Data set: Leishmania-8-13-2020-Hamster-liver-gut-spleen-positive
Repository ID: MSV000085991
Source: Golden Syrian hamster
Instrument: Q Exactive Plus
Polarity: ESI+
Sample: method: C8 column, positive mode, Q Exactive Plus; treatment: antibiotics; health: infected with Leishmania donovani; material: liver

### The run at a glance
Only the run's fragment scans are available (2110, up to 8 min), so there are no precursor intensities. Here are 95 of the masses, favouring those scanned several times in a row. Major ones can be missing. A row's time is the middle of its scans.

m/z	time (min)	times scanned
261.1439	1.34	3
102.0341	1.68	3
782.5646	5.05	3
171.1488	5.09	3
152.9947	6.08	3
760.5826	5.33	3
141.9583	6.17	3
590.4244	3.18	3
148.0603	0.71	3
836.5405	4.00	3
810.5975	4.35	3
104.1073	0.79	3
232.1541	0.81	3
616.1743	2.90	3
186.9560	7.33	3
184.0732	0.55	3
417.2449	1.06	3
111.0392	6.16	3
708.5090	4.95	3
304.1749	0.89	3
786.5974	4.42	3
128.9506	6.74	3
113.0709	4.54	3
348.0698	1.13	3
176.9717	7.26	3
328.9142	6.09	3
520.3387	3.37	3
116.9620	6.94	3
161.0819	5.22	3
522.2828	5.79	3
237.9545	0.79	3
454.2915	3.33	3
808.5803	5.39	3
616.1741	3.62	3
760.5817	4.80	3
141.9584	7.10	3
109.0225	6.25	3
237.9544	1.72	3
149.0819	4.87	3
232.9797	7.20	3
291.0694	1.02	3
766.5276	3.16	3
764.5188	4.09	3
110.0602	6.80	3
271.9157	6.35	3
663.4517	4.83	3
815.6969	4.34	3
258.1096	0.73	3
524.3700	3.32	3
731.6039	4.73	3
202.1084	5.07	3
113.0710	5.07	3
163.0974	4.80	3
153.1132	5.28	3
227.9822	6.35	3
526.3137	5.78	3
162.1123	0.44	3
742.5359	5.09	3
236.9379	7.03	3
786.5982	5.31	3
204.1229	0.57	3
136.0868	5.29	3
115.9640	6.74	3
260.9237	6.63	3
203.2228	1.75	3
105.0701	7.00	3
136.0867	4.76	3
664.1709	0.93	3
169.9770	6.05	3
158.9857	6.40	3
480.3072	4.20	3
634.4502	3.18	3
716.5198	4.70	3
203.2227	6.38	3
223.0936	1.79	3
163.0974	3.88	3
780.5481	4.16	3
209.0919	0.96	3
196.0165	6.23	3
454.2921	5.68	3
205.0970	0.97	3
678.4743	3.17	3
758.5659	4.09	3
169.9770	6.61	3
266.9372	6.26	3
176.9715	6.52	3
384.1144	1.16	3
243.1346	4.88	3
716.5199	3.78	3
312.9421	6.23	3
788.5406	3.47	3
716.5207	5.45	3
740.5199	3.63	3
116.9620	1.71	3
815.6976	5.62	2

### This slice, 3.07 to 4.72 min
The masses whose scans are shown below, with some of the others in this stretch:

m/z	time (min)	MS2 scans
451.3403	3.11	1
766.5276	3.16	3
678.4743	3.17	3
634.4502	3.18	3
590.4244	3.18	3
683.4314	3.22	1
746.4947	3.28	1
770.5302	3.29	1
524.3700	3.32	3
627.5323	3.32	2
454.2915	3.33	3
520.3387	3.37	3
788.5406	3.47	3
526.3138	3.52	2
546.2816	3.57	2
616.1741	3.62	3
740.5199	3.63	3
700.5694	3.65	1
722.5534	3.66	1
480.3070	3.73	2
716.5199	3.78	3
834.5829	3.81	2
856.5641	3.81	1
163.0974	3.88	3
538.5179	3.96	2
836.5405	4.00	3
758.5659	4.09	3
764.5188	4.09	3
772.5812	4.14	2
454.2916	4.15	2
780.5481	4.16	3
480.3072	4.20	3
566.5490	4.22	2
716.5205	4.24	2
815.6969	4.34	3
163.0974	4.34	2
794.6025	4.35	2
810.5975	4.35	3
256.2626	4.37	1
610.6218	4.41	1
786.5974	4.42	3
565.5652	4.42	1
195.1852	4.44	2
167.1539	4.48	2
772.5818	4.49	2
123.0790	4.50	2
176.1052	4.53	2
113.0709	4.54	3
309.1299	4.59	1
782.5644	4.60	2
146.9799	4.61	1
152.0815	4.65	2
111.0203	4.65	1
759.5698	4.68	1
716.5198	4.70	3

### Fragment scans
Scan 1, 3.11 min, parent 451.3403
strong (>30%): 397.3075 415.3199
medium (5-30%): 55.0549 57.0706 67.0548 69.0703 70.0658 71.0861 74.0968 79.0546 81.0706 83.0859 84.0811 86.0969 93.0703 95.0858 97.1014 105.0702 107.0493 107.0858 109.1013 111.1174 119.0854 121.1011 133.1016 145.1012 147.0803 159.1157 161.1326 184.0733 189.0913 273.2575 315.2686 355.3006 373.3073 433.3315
Mass differences fit H2O to 433.3315, 2 H2O to 415.3199. Small ions: 161.1326 C12H17+, 145.1012 C11H13+, 133.1016 C10H13+, 121.1011 C9H13+, 119.0854 C9H11+, 111.1174 C8H15+, 109.1013 C8H13+, 107.0858 C8H11+, 105.0702 C8H9+, 97.1014 C7H13+, 95.0858 C7H11+, 93.0703 C7H9+, 86.0969 C5H12N+, 84.0811 C5H10N+, 83.0859 C6H11+, 81.0706 C6H9+, 79.0546 C6H7+, 74.0968 C4H12N+, 71.0861 C5H11+, 70.0658 C4H8N+, 69.0703 C5H9+, 67.0548 C5H7+, 57.0706 C4H9+, 55.0549 C4H7+.

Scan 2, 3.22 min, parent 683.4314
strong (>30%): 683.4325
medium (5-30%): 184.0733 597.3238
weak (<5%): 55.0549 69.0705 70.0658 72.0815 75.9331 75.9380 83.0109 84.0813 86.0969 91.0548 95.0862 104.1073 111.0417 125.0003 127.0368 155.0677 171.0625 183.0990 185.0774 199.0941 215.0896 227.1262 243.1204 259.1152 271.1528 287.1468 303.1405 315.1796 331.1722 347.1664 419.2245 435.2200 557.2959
Small ions: 104.1073 C5H14NO+, 95.0862 C7H11+, 91.0548 C7H7+, 86.0969 C5H12N+, 84.0813 C5H10N+, 72.0815 C4H10N+, 70.0658 C4H8N+, 69.0705 C5H9+, 55.0549 C4H7+.

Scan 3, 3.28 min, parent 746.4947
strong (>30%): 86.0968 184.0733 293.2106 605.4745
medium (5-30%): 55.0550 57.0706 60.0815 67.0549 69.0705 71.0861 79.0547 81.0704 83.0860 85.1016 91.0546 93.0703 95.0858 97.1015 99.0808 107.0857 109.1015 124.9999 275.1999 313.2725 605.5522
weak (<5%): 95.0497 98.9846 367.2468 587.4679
Small ions: 109.1015 C8H13+, 107.0857 C8H11+, 99.0808 C6H11O+, 97.1015 C7H13+, 95.0858 C7H11+, 93.0703 C7H9+, 91.0546 C7H7+, 86.0968 C5H12N+, 85.1016 C6H13+, 83.0860 C6H11+, 81.0704 C6H9+, 79.0547 C6H7+, 71.0861 C5H11+, 69.0705 C5H9+, 67.0549 C5H7+, 60.0815 C3H10N+, 57.0706 C4H9+, 55.0550 C4H7+.

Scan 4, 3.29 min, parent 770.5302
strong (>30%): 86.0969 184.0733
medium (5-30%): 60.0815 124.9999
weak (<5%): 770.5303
A weak lead: PC 34:4;O, C42H76NO9P, [M+H]+.
Fragment ions:
- 60.0815: C3H10N+
- 86.0969: C5H12N+
- 124.9999: C2H6O4P+
- 184.0733: C5H15NO4P+
- 770.5303: C42H77NO9P+ (precursor)

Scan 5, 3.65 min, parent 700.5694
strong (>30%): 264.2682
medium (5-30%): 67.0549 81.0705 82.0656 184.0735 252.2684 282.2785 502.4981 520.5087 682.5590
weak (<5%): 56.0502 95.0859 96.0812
Level 3: HexCer 18:1;O2/16:0 | C40H77NO8 | [M+H]+.
Fragment ions:
- 56.0502: C3H6N+
- 67.0549: C5H7+
- 81.0705: C6H9+
- 82.0656: C5H8N+
- 95.0859: C7H11+
- 96.0812: C6H10N+
- 252.2684: C17H34N+
- 264.2682: C18H34N+
- 282.2785: C18H36NO+
- 502.4981: C34H64NO+
- 520.5087: C34H66NO2+

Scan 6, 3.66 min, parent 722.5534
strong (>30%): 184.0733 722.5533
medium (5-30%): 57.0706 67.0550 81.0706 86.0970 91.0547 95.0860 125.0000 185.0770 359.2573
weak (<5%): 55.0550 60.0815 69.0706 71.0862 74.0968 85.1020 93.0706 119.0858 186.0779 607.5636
Appears at about the same time as scan 5, and together they fit one molecule, C40H77NO8, as [M+H]+ there and [M+Na]+ here. Without that clue: Small ions: 119.0858 C9H11+, 95.0860 C7H11+, 93.0706 C7H9+, 91.0547 C7H7+, 86.0970 C5H12N+, 81.0706 C6H9+, 69.0706 C5H9+, 67.0550 C5H7+, 60.0815 C3H10N+, 57.0706 C4H9+, 55.0550 C4H7+.

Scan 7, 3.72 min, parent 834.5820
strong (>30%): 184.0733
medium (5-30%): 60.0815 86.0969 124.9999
A weak lead: PC 36:2;O3, C44H84NO11P, [M+H]+.
Fragment ions:
- 60.0815: C3H10N+
- 86.0969: C5H12N+
- 124.9999: C2H6O4P+
- 184.0733: C5H15NO4P+

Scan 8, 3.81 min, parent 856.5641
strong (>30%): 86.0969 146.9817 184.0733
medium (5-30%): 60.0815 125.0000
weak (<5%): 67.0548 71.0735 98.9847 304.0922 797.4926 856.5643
Comes out with scan 7, and together they fit one molecule, C44H84NO11P, as [M+H]+ there and [M+Na]+ here. Going by this scan only: Small ions: 86.0969 C5H12N+, 60.0815 C3H10N+.

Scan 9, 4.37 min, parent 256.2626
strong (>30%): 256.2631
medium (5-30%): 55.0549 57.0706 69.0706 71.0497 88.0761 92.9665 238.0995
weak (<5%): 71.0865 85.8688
C16H34NO+; most likely C16H33NO as [M+H]+. No structure assigned.
Fragment ions:
- 55.0549: C4H7+
- 57.0706: C4H9+
- 69.0706: C5H9+
- 71.0497: C4H7O+
- 71.0865: C5H11+
- 88.0761: C4H10NO+
- 256.2631: C16H34NO+ (precursor)
Ranked candidates for C16H33NO [M+H]+:
- 0.21 Palmitamide, CCCCCCCCCCCCCCCC(N)=O
- 0.79 something else

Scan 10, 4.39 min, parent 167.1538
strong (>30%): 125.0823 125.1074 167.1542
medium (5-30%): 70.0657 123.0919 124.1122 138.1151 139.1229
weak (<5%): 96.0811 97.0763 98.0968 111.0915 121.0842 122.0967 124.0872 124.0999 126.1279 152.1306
Ion formula probably C10H19N2+.
Fragment ions:
- 70.0657: C4H8N+ (loss of C6H11N)
- 96.0811: C6H10N+ (loss of C4H9N)
- 97.0763: C5H9N2+ (loss of C5H10)
- 98.0968: C6H12N+ (loss of C4H7N)
- 111.0915: C6H11N2+ (loss of C4H8)
- 122.0967: C8H12N+ (loss of C2H7N)
- 123.0919: C7H11N2+ (loss of C3H8)
- 124.1122: C8H14N+ (loss of C2H5N)
- 125.1074: C7H13N2+ (loss of C3H6)
- 126.1279: C8H16N+ (loss of C2H3N)
- 139.1229: C8H15N2+ (loss of C2H4)
- 167.1542: C10H19N2+ (precursor)

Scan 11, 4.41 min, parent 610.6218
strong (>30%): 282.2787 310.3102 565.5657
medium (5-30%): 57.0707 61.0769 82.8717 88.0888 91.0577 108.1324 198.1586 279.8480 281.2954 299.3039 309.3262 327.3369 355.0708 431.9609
Tentative formulas, best first: C38H80N3O2+ 0.68. The first would be C38H79N3O2 as [M+H]+. If C38H80N3O2+: assigned product ions: 565.5657 C36H73N2O2+, 327.3369 C20H43N2O+, 310.3102 C20H40NO+, 309.3262 C20H41N2+, 282.2787 C18H36NO+, 281.2954 C18H37N2+, 61.0769 C2H9N2+, 57.0707 C4H9+. Mass differences fit C2H7N to 565.5657.

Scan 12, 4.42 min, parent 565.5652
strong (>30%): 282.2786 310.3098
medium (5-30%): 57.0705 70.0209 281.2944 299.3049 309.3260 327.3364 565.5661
[M+H]+ of C36H72N2O2; probably N-[2-(hexadecanoylamino)ethyl]octadecanamide, CCCCCCCCCCCCCCCCCC(=O)NCCNC(=O)CCCCCCCCCCCCCCC or a near isomer. Class: Fatty Acyls.
Fragment ions:
- 57.0705: C4H9+
- 281.2944: C18H37N2+
- 282.2786: C18H36NO+
- 299.3049: C18H39N2O+
- 309.3260: C20H41N2+
- 310.3098: C20H40NO+
- 327.3364: C20H43N2O+
- 565.5661: C36H73N2O2+ (precursor)

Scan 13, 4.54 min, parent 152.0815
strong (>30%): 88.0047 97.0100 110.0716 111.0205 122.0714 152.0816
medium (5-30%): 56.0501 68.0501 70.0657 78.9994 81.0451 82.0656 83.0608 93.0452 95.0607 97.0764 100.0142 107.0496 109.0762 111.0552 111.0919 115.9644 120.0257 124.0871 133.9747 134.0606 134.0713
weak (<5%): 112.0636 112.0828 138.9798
Ion formula probably C7H10N3O+. This spectrum alone may not be enough to confirm it.

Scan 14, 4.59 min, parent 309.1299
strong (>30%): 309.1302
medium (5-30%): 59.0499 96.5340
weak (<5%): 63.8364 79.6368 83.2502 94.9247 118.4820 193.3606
Ion formula C14H22NaO6+; adduct and structure open. Another ion of the same compound would help confirm this.

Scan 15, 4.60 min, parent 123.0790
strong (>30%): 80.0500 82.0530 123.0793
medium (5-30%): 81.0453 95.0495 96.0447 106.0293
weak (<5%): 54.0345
Small ions: 95.0495 C6H7O+, 81.0453 C4H5N2+, 80.0500 C5H6N+.

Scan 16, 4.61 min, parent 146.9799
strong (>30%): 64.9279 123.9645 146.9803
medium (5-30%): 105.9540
Probably not a sample metabolite as such: magnesium adduct ion, MgC2H4N2O2Cl+.

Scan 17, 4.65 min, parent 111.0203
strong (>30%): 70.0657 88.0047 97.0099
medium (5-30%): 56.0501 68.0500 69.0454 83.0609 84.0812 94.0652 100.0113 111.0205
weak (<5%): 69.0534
Unassigned.

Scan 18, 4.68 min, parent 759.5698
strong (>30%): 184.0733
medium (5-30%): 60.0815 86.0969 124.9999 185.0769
Small ions: 86.0969 C5H12N+, 60.0815 C3H10N+.

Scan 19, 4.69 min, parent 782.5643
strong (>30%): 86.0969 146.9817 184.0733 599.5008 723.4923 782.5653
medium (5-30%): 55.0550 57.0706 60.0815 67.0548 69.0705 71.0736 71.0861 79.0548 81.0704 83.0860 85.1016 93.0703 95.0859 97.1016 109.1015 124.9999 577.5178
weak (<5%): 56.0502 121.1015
C42H82NNaO8P+; most likely C42H82NO8P as [M+Na]+. No structure assigned. Class: Glycerophospholipids.
Fragment ions:
- 55.0550: C4H7+
- 56.0502: C3H6N+
- 57.0706: C4H9+
- 60.0815: C3H10N+
- 67.0548: C5H7+
- 69.0705: C5H9+
- 71.0861: C5H11+
- 79.0548: C6H7+
- 81.0704: C6H9+
- 83.0860: C6H11+
- 85.1016: C6H13+
- 86.0969: C5H12N+
- 93.0703: C7H9+
- 95.0859: C7H11+
- 97.1016: C7H13+
- 109.1015: C8H13+
- 121.1015: C9H13+
- 146.9817: C2H5NaO4P+
- 599.5008: C37H68NaO4+
- 723.4923: C39H73NaO8P+ (loss of C3H9N)
- 782.5653: C42H82NNaO8P+ (precursor)

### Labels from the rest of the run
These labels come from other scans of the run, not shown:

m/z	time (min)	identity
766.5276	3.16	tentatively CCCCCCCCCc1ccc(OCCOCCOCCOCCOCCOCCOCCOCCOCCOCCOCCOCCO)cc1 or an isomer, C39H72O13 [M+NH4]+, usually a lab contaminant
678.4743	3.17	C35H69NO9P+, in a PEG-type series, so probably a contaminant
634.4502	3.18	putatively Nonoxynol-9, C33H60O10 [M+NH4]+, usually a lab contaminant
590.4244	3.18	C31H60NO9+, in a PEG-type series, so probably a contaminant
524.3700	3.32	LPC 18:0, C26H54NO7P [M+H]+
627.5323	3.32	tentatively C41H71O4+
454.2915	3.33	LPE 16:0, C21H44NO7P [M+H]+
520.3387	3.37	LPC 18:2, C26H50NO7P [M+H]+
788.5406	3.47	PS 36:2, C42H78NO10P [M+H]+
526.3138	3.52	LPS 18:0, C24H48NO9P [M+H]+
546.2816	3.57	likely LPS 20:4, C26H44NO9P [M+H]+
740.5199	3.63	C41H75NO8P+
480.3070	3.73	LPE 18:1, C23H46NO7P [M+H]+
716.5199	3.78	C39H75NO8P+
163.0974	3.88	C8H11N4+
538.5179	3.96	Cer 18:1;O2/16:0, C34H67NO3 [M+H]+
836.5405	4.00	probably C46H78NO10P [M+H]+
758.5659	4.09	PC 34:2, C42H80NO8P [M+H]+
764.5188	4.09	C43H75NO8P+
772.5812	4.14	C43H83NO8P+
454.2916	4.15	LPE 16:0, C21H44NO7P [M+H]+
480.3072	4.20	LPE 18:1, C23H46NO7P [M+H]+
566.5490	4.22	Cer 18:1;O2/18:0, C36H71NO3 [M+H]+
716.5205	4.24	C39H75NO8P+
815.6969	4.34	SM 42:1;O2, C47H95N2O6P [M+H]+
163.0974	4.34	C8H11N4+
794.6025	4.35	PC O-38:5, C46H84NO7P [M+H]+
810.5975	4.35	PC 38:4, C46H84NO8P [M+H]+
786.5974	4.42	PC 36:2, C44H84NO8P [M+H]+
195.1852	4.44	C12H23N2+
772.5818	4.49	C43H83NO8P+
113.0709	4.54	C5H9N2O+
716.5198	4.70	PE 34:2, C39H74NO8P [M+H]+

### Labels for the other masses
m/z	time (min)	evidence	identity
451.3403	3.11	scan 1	unknown
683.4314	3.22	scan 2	unknown
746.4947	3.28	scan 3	unknown
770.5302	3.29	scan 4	tentatively PC 34:4;O, C42H76NO9P [M+H]+
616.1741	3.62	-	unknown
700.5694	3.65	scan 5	HexCer 18:1;O2/16:0, C40H77NO8 [M+H]+
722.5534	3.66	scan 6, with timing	probably [M+Na]+ of the molecule that gives 700.5694 (HexCer 18:1;O2/16:0)
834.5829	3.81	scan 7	tentatively PC 36:2;O3, C44H84NO11P [M+H]+
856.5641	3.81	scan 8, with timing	probably [M+Na]+ of the molecule that gives 834.5829 (tentatively PC 36:2;O3)
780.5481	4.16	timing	probably [M+Na]+ of the molecule that gives 758.5659 (PC 34:2)
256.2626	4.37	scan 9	probably C16H33NO [M+H]+
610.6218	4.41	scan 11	unknown
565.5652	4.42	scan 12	likely N-[2-(hexadecanoylamino)ethyl]octadecanamide or an isomer, C36H72N2O2 [M+H]+, usually a lab contaminant
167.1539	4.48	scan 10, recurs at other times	tentatively C10H19N2+ (perhaps background, or a peak's tail)
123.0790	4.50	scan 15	unknown
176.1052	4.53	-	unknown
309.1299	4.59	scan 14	probably C14H22NaO6+
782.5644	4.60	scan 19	probably C42H82NO8P [M+Na]+
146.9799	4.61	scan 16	probably a magnesium adduct ion
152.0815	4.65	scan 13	tentatively C7H10N3O+
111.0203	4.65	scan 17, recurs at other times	unknown (perhaps background, or a peak's tail)
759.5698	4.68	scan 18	unknown

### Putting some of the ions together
- At 3.65 min, 2 masses probably come from one molecule, HexCer 18:1;O2/16:0 (C40H77NO8): 700.5694 [M+H]+ and 722.5534 [M+Na]+.
- At 3.81 min, 2 masses probably come from one molecule, tentatively PC 36:2;O3 (C44H84NO11P): 834.5829 [M+H]+ and 856.5641 [M+Na]+.
- At 4.09 min, 2 masses probably come from one molecule, PC 34:2 (C42H80NO8P): 758.5659 [M+H]+ and 780.5481 [M+Na]+.